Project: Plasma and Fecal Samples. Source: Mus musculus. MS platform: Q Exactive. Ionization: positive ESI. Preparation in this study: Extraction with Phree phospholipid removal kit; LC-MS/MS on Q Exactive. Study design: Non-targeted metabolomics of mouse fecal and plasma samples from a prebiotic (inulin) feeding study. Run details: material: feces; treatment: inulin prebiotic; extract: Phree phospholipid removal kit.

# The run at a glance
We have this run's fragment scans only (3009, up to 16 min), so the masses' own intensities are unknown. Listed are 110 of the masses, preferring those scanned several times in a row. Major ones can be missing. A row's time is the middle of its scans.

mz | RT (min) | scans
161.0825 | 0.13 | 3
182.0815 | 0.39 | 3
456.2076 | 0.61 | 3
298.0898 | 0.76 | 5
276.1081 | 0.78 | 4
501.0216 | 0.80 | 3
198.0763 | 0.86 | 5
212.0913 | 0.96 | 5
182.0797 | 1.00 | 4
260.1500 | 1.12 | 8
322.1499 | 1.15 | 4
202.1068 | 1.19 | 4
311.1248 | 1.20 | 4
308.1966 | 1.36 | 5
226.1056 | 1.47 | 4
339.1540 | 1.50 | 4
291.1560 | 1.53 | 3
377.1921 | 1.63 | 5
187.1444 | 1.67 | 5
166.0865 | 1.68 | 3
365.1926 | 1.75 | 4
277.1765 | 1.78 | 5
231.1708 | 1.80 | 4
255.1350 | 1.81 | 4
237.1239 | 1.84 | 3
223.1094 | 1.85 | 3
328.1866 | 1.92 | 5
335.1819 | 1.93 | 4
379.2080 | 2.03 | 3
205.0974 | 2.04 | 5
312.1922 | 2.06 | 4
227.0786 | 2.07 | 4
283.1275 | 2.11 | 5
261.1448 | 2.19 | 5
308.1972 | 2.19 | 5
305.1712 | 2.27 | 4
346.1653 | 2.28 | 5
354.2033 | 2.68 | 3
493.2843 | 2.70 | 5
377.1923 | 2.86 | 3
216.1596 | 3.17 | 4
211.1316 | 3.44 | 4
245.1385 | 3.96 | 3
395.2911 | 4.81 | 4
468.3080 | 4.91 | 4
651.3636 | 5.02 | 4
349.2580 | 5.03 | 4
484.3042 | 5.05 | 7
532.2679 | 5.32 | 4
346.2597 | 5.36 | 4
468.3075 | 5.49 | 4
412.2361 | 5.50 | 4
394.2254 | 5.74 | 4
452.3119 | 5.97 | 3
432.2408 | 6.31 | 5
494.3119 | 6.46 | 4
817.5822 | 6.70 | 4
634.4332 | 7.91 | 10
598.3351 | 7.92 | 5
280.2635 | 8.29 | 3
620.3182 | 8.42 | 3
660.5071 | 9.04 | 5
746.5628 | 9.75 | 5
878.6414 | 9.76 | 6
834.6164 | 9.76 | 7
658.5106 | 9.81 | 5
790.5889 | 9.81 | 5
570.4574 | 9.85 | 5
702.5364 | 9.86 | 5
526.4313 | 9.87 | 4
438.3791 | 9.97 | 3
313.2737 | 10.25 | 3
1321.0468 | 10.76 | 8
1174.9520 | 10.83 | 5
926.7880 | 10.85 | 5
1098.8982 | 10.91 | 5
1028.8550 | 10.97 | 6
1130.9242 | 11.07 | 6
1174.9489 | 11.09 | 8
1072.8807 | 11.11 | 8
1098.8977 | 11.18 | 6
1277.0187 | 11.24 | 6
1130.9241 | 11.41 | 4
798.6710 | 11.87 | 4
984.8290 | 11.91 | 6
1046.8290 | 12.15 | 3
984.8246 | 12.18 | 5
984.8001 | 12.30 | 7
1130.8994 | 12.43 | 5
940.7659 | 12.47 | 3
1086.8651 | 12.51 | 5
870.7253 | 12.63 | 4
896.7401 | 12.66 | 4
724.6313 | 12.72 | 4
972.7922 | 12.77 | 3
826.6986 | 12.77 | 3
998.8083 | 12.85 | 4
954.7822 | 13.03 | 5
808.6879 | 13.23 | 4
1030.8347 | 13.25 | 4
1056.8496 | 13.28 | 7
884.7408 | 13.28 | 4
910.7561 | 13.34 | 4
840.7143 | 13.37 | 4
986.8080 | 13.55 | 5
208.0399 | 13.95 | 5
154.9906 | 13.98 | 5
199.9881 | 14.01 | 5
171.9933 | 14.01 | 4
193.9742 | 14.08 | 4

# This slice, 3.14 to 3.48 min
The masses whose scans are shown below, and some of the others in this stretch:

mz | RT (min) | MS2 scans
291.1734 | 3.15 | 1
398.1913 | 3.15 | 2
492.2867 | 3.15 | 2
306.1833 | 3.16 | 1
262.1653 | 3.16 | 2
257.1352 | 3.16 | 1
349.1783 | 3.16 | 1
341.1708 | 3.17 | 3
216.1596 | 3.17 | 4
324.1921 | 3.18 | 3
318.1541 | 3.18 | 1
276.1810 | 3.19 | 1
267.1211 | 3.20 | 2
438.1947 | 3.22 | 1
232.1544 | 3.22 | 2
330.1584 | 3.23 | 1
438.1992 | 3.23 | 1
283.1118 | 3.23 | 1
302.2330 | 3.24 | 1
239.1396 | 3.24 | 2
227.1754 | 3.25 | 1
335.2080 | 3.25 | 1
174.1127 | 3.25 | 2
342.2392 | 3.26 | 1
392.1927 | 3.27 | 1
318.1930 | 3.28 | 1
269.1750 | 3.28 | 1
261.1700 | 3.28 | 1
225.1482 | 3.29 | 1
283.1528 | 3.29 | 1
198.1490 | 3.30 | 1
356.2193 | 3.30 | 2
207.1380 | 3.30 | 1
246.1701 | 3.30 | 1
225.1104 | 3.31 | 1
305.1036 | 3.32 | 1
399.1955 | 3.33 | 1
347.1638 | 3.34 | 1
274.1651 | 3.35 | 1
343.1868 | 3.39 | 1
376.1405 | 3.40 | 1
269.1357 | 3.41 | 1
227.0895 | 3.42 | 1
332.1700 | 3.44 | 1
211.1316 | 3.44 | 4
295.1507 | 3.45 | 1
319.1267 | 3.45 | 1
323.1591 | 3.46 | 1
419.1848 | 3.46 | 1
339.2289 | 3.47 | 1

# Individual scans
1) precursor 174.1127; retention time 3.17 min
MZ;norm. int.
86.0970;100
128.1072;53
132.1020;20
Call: Tentatively N-acetyl-l-leucine, CC(=O)NC(CC(C)C)C(=O)O or a related isomer (C8H15NO3, [M+H]+). Estimated probability 0.64. Likely class: Carboxylic acids and derivatives.
Peak formulas, by exact mass:
132.1020 C6H14NO2+ (C2H2O lost)
128.1072 C7H14NO+ (CH2O2 lost)
86.0970 C5H12N+ (C3H4O3 lost)

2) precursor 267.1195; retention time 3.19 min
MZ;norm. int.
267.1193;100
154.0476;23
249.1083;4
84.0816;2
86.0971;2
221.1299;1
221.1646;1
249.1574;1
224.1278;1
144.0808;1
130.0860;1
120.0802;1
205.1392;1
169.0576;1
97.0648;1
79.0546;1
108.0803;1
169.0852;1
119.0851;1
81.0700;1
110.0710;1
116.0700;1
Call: Tentative composition C12H20NaO5+. This scan alone may not settle the call.

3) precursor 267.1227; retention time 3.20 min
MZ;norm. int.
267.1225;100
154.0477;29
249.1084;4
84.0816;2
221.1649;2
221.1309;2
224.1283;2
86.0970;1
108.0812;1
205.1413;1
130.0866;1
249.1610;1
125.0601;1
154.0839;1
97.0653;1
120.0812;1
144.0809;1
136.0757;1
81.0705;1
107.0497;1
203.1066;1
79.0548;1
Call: Tentative composition C14H19O5+. The call may need more than this one scan.

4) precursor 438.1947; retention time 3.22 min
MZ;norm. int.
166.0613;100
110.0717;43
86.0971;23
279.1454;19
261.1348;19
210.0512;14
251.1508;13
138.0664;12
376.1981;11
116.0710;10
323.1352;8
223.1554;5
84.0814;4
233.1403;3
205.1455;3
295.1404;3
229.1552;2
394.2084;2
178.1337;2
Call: Small ions: 138.0664 C6H8N3O+, 116.0710 C5H10NO2+, 86.0971 C5H12N+.

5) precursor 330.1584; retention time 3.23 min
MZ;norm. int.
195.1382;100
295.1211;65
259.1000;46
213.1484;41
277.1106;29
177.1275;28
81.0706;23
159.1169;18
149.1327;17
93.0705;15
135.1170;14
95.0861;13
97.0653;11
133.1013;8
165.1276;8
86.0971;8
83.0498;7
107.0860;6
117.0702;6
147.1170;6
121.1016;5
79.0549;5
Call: Precursor loses H2O + NH3 to 295.1211. Small ions: 159.1169 C12H15+, 149.1327 C11H17+, 147.1170 C11H15+, 135.1170 C10H15+, 133.1013 C10H13+, 117.0702 C9H9+, 107.0860 C8H11+, 97.0653 C6H9O+, 95.0861 C7H11+, 93.0705 C7H9+, 86.0971 C5H12N+, 83.0498 C5H7O+, 81.0706 C6H9+.

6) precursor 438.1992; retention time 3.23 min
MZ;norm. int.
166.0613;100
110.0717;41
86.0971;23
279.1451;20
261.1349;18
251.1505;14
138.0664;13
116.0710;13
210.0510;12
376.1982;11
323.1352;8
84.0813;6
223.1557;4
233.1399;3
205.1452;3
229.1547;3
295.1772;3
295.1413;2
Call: C19H28N5O7+; most likely C19H27N5O7 as [M+H]+. No structure assigned. Estimated probability 0.86.
Peak formulas, by exact mass:
376.1982 C18H26N5O4+ (CH2O3 lost)
323.1352 C14H19N4O5+
223.1557 C11H19N4O+
210.0510 C8H8N3O4+
166.0613 C7H8N3O2+
138.0664 C6H8N3O+
116.0710 C5H10NO2+
110.0717 C5H8N3+
86.0971 C5H12N+
84.0813 C5H10N+

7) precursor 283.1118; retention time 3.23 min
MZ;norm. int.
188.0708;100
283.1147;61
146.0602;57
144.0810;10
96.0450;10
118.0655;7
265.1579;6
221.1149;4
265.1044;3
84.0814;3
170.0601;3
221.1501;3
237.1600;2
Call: Ranked ion formulas (unconfirmed): C13H19N2O3S+ 0.72. The first would be C13H18N2O3S as [M+H]+. Assuming C13H19N2O3S+: assigned product ions: 188.0708 C11H10NO2+, 146.0602 C9H8NO+, 144.0810 C10H10N+, 118.0655 C8H8N+, 96.0450 C5H6NO+.

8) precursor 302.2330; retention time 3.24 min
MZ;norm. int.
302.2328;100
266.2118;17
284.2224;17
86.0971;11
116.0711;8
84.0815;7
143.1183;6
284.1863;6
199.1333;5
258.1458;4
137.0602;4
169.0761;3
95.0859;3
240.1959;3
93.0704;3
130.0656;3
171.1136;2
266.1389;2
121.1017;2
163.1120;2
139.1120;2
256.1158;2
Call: C16H32NO4+; most likely C16H31NO4 as [M+H]+. No structure assigned. Estimated probability 0.91.
Peak formulas, by exact mass:
302.2328 precursor
284.2224 C16H30NO3+ (H2O lost)
266.2118 C16H28NO2+ (2 H2O lost)
240.1959 C14H26NO2+ (C2H6O2 lost)
199.1333 C11H19O3+
163.1120 C11H15O+
139.1120 C9H15O+
137.0602 C8H9O2+
130.0656 C9H8N+
121.1017 C9H13+
116.0711 C5H10NO2+
95.0859 C7H11+
93.0704 C7H9+
86.0971 C5H12N+
84.0815 C5H10N+
Ranked candidates for C16H31NO4 [M+H]+:
2-(undecylamino)pentanedioic acid, CCCCCCCCCCCNC(CCC(=O)O)C(=O)O 0.09
3-hydroxyundecanoyl 2-aminopentanoic acid, CCCCCCCCC(O)CC(=O)NC(CCC)C(=O)O 0.04
Thr-C12:0, CCCCCCCCCCCC(=O)NC(C(=O)O)C(C)O 0.04
none of these 0.83

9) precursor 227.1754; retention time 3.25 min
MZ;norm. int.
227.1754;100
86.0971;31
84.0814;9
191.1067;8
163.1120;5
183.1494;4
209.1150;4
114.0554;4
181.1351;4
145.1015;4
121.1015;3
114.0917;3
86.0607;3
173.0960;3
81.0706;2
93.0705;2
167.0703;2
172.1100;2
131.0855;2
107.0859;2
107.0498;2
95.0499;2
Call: Tentative composition C12H23N2O2+. Estimated probability 0.82.
Peak formulas, by exact mass:
227.1754 precursor
183.1494 C10H19N2O+ (C2H4O lost)
163.1120 C11H15O+
145.1015 C11H13+
131.0855 C10H11+
121.1015 C9H13+
114.0917 C6H12NO+
114.0554 C5H8NO2+
107.0859 C8H11+
107.0498 C7H7O+
95.0499 C6H7O+
93.0705 C7H9+
86.0971 C5H12N+
86.0607 C4H8NO+
84.0814 C5H10N+
81.0706 C6H9+

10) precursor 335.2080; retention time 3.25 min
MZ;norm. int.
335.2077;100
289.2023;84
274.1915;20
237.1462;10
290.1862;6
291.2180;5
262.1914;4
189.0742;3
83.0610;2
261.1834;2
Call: Precursor loses CH2O2 to 289.2023. Ranked ion formulas (unconfirmed): C17H27N4O3+ 0.85; C16H31O7+ 0.14. The first would be C17H26N4O3 as [M+H]+. Assuming C17H27N4O3+: peaks explained: 291.2180 C16H27N4O+, 290.1862 C16H24N3O2+, 289.2023 C16H25N4O+, 274.1915 C16H24N3O+, 262.1914 C15H24N3O+.

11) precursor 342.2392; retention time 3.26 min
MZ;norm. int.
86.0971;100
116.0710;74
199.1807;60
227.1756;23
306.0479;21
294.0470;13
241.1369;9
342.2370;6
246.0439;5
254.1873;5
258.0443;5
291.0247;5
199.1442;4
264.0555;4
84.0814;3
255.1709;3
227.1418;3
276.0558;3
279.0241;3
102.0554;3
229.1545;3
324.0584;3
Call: Tentatively Ile-Ile-Pro, CCC(C)C(N)C(=O)NC(C(=O)N1CCCC1C(=O)O)C(C)CC or a related isomer (C17H31N3O4, [M+H]+). Estimated probability 0.52.
Peak formulas, by exact mass:
342.2370 precursor
254.1873 C13H24N3O2+ (C4H8O2 lost)
227.1756 C12H23N2O2+
199.1807 C11H23N2O+
199.1442 C10H19N2O2+
116.0710 C5H10NO2+
86.0971 C5H12N+
Ranked candidates for C17H31N3O4 [M+H]+:
Ile-Ile-Pro, CCC(C)C(N)C(=O)NC(C(=O)N1CCCC1C(=O)O)C(C)CC 0.24
Ile-Leu-Pro, CCC(C)C(N)C(=O)NC(CC(C)C)C(=O)N1CCCC1C(=O)O 0.08
Leu-Ile-Pro, CCC(C)C(NC(=O)C(N)CC(C)C)C(=O)N1CCCC1C(=O)O 0.05
Leu-Leu-Pro, CC(C)CC(N)C(=O)NC(CC(C)C)C(=O)N1CCCC1C(=O)O 0.05
none of these 0.58

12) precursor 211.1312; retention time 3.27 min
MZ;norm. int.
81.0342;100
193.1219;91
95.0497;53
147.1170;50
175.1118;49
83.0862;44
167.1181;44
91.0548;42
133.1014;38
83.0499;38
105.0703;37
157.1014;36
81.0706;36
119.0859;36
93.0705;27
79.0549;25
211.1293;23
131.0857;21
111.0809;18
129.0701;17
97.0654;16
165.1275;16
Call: Precursor loses H2O to 193.1219. Small ions: 167.1181 C9H15N2O+, 147.1170 C11H15+, 133.1014 C10H13+, 83.0862 C6H11+.

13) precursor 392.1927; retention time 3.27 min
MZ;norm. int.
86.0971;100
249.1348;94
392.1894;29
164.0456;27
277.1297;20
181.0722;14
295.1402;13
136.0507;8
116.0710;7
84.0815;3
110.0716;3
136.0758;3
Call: Small ions: 116.0710 C5H10NO2+, 86.0971 C5H12N+.

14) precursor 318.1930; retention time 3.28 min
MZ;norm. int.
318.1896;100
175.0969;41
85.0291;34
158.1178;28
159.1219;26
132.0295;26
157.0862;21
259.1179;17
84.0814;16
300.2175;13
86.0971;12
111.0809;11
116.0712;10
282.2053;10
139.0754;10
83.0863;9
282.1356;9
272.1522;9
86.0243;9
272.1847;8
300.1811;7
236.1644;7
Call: acylcarnitine; CAR 8:1;O2; C15H27NO6; [M+H]+.
Peak formulas, by exact mass:
318.1896 precursor
300.1811 C15H26NO5+ (H2O lost)
259.1179 C12H19O6+ (C3H9N lost)
236.1644 C14H22NO2+
175.0969 C8H15O4+
158.1178 C8H16NO2+
157.0862 C8H13O3+
139.0754 C8H11O2+
132.0295 C4H6NO4+
116.0712 C5H10NO2+
111.0809 C7H11O+
86.0971 C5H12N+
86.0243 C3H4NO2+
85.0291 C4H5O2+
84.0814 C5H10N+
83.0863 C6H11+

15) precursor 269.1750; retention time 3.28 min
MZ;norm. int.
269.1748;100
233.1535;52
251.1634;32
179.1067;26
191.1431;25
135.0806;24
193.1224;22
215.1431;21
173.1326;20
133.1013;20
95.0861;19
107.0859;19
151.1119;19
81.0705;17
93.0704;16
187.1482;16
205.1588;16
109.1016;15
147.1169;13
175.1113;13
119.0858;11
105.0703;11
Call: Precursor loses 2 H2O to 233.1535, 3 H2O to 215.1431, CH2O2 + H2O to 205.1588. Small ions: 147.1169 C11H15+, 135.0806 C9H11O+, 133.1013 C10H13+, 119.0858 C9H11+, 109.1016 C8H13+, 107.0859 C8H11+, 105.0703 C8H9+, 95.0861 C7H11+, 93.0704 C7H9+, 81.0705 C6H9+.

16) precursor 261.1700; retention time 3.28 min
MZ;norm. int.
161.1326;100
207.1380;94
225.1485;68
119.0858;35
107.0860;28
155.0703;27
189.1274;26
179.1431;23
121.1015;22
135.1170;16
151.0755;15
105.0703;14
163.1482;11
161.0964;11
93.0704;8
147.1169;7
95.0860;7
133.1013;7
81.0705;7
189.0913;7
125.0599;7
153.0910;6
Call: C13H25O5+; most likely C13H24O5 as [M+H]+. No structure assigned. Estimated probability 0.99.
Peak formulas, by exact mass:
225.1485 C13H21O3+ (2 H2O lost)
207.1380 C13H19O2+ (3 H2O lost)
189.1274 C13H17O+
179.1431 C12H19O+
163.1482 C12H19+
161.1326 C12H17+
161.0964 C11H13O+
147.1169 C11H15+
135.1170 C10H15+
133.1013 C10H13+
125.0599 C7H9O2+
121.1015 C9H13+
119.0858 C9H11+
107.0860 C8H11+
105.0703 C8H9+
95.0860 C7H11+
93.0704 C7H9+
81.0705 C6H9+

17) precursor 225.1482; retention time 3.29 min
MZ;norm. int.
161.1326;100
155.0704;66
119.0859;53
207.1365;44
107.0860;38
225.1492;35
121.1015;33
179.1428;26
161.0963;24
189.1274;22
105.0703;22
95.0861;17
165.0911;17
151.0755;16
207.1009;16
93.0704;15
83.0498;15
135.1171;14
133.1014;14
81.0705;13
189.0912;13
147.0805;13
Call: Elutes with scan 16, and the two masses fit one molecule, C13H24O5, as [M+H]+ there and [M+H-2H2O]+ here. That would make the ion C13H21O3+.
Peak formulas, by exact mass:
225.1492 precursor
189.1274 C13H17O+ (2 H2O lost)
179.1428 C12H19O+ (CH2O2 lost)
165.0911 C10H13O2+ (C3H8O lost)
161.1326 C12H17+ (CH2O2 + H2O lost)
161.0963 C11H13O+
155.0704 C8H11O3+ (C5H10 lost)
151.0755 C9H11O2+ (C4H10O lost)
147.0805 C10H11O+
135.1171 C10H15+ (C3H6O3 lost)
133.1014 C10H13+ (C3H8O3 lost)
121.1015 C9H13+
119.0859 C9H11+
107.0860 C8H11+
105.0703 C8H9+
95.0861 C7H11+
93.0704 C7H9+
83.0498 C5H7O+
81.0705 C6H9+

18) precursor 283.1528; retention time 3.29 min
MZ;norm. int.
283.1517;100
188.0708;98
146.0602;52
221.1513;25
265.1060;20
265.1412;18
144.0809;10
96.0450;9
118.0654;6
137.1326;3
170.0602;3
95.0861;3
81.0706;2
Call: Appears at about the same time as scan 16, and together they fit one molecule, C13H24O5, as [M+H]+ there and [M+Na]+ here. So this ion is probably C13H24NaO5+.

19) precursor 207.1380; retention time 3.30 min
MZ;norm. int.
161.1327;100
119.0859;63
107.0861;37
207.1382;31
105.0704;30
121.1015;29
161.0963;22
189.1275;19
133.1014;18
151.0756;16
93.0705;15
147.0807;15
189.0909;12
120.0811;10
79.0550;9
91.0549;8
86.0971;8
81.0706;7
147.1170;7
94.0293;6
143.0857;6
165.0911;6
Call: Ion formula C13H19O2+; adduct and structure open. Estimated probability 1.00.
Peak formulas, by exact mass:
207.1382 precursor
189.1275 C13H17O+ (H2O lost)
165.0911 C10H13O2+ (C3H6 lost)
161.1327 C12H17+ (CH2O2 lost)
161.0963 C11H13O+ (C2H6O lost)
151.0756 C9H11O2+ (C4H8 lost)
147.1170 C11H15+ (C2H4O2 lost)
147.0807 C10H11O+ (C3H8O lost)
143.0857 C11H11+
133.1014 C10H13+ (C3H6O2 lost)
121.1015 C9H13+ (C4H6O2 lost)
119.0859 C9H11+ (C4H8O2 lost)
107.0861 C8H11+
105.0704 C8H9+
93.0705 C7H9+
91.0549 C7H7+
81.0706 C6H9+
79.0550 C6H7+

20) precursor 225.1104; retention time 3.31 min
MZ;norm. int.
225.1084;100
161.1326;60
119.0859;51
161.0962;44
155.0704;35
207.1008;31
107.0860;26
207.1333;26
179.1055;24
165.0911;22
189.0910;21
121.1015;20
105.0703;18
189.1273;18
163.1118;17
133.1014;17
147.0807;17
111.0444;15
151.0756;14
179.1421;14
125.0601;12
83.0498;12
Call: Precursor loses H2O to 207.1008, CH2O2 to 179.1055. Small ions: 133.1014 C10H13+, 83.0498 C5H7O+.

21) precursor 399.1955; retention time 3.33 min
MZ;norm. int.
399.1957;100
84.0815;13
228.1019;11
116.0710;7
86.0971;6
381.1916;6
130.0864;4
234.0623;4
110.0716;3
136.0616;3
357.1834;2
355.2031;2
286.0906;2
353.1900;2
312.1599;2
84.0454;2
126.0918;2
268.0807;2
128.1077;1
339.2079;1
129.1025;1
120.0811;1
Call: Precursor loses CH2O2 to 353.1900. Small ions: 130.0864 C6H12NO2+, 129.1025 C6H13N2O+, 128.1077 C7H14NO+, 126.0918 C7H12NO+, 120.0811 C8H10N+, 116.0710 C5H10NO2+, 110.0716 C5H8N3+, 86.0971 C5H12N+, 84.0815 C5H10N+.

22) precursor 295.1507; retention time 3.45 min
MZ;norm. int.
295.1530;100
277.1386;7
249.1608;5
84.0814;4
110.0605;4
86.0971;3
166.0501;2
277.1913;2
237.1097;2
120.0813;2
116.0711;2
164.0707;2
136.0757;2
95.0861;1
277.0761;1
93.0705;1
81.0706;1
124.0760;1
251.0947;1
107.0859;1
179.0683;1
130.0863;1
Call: Small ions: 116.0711 C5H10NO2+, 107.0859 C8H11+, 95.0861 C7H11+, 93.0705 C7H9+, 86.0971 C5H12N+, 84.0814 C5H10N+, 81.0706 C6H9+.

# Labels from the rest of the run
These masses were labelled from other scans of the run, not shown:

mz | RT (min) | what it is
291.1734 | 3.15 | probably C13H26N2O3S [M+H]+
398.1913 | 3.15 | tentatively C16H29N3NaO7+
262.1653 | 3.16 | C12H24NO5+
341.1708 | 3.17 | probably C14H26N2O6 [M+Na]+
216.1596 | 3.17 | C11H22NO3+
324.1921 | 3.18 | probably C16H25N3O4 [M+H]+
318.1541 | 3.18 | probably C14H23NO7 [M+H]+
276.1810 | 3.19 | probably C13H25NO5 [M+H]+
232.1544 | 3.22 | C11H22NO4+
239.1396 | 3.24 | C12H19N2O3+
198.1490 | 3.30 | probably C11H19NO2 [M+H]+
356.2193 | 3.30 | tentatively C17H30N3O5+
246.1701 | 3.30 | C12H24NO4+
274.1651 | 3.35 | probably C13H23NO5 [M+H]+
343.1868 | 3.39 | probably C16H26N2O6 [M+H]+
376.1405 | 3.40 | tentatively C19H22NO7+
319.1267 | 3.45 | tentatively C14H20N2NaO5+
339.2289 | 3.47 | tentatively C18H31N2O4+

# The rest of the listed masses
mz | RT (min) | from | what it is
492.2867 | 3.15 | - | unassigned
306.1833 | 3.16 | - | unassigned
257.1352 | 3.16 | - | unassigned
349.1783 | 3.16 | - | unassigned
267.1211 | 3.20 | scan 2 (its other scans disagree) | tentatively C12H20NaO5+
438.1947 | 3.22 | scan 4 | unassigned
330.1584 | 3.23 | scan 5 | unassigned
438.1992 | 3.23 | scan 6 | probably C19H27N5O7 [M+H]+
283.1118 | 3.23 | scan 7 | unassigned
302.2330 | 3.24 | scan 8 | probably C16H31NO4 [M+H]+
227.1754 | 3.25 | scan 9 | tentatively C12H23N2O2+
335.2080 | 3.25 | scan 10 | unassigned
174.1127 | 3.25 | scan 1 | tentatively N-acetyl-l-leucine or an isomer, C8H15NO3 [M+H]+
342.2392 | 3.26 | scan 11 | tentatively Ile-Ile-Pro or an isomer, C17H31N3O4 [M+H]+
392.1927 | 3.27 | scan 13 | unassigned
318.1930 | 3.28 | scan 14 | CAR 8:1;O2, C15H27NO6 [M+H]+
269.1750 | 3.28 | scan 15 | unassigned
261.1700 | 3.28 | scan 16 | probably C13H24O5 [M+H]+
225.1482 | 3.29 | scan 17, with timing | probably [M+H-2H2O]+ of the molecule that gives 261.1700 (C13H24O5)
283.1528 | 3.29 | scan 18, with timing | probably [M+Na]+ of the molecule that gives 261.1700 (C13H24O5)
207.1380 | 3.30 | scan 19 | C13H19O2+
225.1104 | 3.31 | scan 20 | unassigned
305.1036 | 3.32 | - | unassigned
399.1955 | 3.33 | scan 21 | unassigned
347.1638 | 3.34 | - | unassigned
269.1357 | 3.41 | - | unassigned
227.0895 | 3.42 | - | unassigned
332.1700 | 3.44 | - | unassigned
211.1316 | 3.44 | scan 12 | unassigned
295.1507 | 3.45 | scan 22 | unassigned
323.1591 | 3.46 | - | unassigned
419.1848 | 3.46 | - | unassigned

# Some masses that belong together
- At 3.28 min, 3 masses probably come from one molecule, C13H24O5: 261.1700 [M+H]+, 283.1528 [M+Na]+ and 225.1482 [M+H-2H2O]+.